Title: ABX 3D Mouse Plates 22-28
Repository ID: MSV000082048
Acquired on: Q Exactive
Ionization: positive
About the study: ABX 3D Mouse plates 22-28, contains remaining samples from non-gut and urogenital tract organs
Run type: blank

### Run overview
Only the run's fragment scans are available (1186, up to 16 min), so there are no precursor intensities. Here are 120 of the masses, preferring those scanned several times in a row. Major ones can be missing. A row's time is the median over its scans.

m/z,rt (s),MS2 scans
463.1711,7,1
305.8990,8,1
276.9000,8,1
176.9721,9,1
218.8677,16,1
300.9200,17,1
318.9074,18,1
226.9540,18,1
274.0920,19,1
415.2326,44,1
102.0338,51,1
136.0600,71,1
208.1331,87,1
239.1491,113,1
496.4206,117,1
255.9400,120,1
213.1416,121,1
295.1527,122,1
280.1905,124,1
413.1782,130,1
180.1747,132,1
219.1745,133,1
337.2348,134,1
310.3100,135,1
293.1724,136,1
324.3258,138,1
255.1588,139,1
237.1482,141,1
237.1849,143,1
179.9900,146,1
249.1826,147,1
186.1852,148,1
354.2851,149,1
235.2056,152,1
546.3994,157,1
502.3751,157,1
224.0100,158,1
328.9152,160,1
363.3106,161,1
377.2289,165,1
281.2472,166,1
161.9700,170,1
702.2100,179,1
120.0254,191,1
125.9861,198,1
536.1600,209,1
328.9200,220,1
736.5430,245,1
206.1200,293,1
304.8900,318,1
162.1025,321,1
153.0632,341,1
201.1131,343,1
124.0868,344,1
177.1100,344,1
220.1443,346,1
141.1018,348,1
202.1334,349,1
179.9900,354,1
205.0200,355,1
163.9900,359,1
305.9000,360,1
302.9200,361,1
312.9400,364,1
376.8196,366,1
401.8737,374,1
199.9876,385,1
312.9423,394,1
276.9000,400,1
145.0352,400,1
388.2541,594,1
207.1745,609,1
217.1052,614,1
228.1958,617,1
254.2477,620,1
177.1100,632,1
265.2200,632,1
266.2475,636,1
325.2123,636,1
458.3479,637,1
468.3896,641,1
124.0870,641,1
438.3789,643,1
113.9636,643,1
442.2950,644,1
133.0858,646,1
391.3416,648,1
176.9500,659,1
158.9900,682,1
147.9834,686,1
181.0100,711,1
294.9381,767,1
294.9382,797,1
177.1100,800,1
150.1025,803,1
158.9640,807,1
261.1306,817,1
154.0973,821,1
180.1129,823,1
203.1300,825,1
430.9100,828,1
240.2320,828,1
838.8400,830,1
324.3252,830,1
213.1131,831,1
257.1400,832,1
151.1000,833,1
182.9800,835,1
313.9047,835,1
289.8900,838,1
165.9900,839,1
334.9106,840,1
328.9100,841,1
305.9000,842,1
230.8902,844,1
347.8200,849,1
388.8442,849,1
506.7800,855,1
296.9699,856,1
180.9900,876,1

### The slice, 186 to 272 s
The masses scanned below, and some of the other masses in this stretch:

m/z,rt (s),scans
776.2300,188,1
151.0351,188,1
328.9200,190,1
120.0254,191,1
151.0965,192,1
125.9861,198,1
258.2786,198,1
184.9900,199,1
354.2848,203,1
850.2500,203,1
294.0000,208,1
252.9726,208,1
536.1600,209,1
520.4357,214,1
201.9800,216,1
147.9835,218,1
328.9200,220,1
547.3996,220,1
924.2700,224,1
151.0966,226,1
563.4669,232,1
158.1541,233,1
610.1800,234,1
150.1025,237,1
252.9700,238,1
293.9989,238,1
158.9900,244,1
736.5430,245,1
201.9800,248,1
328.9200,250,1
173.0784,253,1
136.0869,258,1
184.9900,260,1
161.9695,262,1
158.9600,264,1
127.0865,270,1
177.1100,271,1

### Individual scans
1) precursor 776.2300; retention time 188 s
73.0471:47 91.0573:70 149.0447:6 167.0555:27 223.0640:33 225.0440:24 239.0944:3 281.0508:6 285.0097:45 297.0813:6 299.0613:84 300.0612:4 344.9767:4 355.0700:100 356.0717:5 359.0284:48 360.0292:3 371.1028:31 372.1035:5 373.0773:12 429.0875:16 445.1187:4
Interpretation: Reads as siloxane background ion.

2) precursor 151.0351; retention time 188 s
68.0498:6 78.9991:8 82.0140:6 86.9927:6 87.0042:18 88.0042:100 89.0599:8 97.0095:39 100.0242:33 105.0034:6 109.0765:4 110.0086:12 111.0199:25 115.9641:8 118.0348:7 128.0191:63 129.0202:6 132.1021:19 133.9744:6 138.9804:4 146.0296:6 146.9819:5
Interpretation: Unknown.

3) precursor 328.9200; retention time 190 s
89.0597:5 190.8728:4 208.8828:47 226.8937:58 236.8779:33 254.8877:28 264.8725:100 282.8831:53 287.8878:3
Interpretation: Reads as inorganic or metal-containing ion.

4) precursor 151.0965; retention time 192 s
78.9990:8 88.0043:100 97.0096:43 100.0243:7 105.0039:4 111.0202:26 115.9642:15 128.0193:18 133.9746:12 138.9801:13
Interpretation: The ion is C6H15O4+. Some main peaks are unassigned, so the spectrum may be mixed.

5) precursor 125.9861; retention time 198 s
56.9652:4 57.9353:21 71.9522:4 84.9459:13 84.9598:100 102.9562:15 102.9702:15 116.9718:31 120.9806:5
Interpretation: Reads as inorganic or metal-containing ion.

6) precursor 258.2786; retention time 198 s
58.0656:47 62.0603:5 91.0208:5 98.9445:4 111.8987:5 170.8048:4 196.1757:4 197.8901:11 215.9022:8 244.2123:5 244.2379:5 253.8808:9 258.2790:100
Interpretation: Best ion formula, uncertain: C16H36NO+.
Assigned peaks: 58.0656 C3H8N+; 62.0603 C2H8NO+; 258.2790 C16H36NO+ (precursor)

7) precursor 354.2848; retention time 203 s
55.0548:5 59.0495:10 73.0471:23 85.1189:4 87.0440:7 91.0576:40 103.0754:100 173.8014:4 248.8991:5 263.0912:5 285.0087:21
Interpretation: C17H40NO6+; most likely C17H36O6 as [M+NH4]+. No structure assigned. Class: Organooxygen compounds.
Assigned peaks: 55.0548 C4H7+; 59.0495 C3H7O+; 87.0440 C4H7O2+; 103.0754 C5H11O2+
Possible structures for C17H36O6 [M+NH4]+ (probability): 21% CCCCOCCOCCOCOCCOCCOCCCC; 7% CCCCCCOCCOCCOCCOCCOCCOC; 72% none of these

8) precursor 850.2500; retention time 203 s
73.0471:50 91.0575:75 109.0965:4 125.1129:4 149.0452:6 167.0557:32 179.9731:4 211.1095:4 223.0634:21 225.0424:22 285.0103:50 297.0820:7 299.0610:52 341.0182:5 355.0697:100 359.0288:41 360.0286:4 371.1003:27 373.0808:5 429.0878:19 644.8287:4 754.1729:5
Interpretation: Reads as siloxane background ion.

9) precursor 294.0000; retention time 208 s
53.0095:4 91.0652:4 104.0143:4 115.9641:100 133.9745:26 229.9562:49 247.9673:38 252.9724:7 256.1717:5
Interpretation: Reads as inorganic or metal-containing ion.

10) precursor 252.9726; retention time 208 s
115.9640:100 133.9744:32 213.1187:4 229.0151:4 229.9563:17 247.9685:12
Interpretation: Reads as inorganic or metal-containing ion.

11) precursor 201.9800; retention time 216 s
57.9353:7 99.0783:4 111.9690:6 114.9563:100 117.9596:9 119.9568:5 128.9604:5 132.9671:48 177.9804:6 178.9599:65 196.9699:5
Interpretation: Reads as inorganic or metal-containing ion.

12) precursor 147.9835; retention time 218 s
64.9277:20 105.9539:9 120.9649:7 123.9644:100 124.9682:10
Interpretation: Reads as inorganic or metal-containing ion.

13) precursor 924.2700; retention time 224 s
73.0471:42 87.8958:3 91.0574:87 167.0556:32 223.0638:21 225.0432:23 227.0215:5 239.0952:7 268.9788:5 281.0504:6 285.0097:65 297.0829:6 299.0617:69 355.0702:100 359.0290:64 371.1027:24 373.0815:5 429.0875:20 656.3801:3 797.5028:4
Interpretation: Reads as siloxane background ion.

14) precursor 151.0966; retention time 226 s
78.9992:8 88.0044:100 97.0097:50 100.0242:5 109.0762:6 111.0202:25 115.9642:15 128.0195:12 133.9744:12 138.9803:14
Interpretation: The ion is C6H15O4+. Some main peaks are unassigned, so the spectrum may be mixed.

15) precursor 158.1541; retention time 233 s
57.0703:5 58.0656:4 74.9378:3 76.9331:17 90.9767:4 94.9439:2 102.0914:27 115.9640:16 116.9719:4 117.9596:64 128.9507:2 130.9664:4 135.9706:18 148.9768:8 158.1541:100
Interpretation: Best ion formula, uncertain: C9H20NO+.

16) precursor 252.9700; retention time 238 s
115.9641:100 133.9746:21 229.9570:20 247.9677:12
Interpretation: Reads as inorganic or metal-containing ion.

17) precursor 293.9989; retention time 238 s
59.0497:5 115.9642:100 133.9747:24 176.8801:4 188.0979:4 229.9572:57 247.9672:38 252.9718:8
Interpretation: Reads as inorganic or metal-containing ion.

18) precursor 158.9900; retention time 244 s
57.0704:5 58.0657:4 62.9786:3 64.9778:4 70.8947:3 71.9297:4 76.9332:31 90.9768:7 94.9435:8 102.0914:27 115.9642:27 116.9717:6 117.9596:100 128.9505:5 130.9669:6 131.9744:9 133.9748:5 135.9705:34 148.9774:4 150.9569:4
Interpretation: Reads as inorganic or metal-containing ion.

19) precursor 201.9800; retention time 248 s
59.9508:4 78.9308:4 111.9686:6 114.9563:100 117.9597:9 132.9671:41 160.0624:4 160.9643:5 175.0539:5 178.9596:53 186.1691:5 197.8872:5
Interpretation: Reads as inorganic or metal-containing ion.

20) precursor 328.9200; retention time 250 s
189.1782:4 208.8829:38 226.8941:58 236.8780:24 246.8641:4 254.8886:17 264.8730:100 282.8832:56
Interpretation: Reads as inorganic or metal-containing ion.

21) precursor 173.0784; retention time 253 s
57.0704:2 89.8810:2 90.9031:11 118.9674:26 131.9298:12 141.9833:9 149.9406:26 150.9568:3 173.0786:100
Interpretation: Reads as inorganic or metal-containing ion.

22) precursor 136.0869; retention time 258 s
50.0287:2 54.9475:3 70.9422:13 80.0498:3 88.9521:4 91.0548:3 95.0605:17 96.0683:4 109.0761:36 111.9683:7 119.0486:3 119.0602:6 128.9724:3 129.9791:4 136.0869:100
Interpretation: The ion is C7H10N3+. This scan alone may not settle the call.
Assigned peaks: 80.0498 C5H6N+ loss of C2H4N2; 95.0605 C5H7N2+ loss of C2H3N; 109.0761 C6H9N2+ loss of HCN; 119.0602 C7H7N2+ loss of NH3; 136.0869 C7H10N3+ (precursor)

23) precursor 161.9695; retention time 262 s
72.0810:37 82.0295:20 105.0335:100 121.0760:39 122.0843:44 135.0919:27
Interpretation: Unassigned.

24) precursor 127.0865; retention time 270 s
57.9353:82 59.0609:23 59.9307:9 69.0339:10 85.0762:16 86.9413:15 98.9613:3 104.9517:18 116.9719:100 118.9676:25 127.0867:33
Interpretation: C6H11N2O+; most likely C6H10N2O as [M+H]+. No structure assigned. Some main peaks are unassigned, so the spectrum may be mixed.

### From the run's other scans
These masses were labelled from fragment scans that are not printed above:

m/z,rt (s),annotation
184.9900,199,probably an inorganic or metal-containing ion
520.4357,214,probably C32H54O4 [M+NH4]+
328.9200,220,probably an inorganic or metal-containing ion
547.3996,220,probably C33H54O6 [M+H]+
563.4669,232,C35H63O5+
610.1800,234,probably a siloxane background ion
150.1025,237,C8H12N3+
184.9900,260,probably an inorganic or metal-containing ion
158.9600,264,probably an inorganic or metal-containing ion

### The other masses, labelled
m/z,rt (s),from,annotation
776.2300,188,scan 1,probably a siloxane background ion
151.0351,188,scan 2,not assigned
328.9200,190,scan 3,probably an inorganic or metal-containing ion
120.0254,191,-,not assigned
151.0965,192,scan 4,probably C6H15O4+ (the spectrum may be mixed)
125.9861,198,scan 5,probably an inorganic or metal-containing ion
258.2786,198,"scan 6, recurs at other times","tentatively C16H36NO+ (perhaps background, or a peak's tail)"
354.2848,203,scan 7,probably C17H36O6 [M+NH4]+
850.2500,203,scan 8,probably a siloxane background ion
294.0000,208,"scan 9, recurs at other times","probably an inorganic or metal-containing ion (perhaps background, or a peak's tail)"
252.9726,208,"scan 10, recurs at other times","probably an inorganic or metal-containing ion (perhaps background, or a peak's tail)"
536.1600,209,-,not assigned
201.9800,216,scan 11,probably an inorganic or metal-containing ion
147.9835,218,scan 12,probably an inorganic or metal-containing ion
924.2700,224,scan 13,probably a siloxane background ion
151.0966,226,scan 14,probably C6H15O4+ (the spectrum may be mixed)
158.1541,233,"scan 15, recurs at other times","tentatively C9H20NO+ (perhaps background, or a peak's tail)"
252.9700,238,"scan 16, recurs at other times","probably an inorganic or metal-containing ion (perhaps background, or a peak's tail)"
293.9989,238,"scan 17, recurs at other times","probably an inorganic or metal-containing ion (perhaps background, or a peak's tail)"
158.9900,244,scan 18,probably an inorganic or metal-containing ion
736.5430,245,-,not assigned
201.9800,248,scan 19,probably an inorganic or metal-containing ion
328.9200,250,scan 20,probably an inorganic or metal-containing ion
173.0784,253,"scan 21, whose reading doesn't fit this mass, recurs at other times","not assigned (perhaps background, or a peak's tail)"
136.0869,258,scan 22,probably C7H10N3+
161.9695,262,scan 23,not assigned
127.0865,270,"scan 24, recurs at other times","probably C6H10N2O [M+H]+ (the spectrum may be mixed) (perhaps background, or a peak's tail)"
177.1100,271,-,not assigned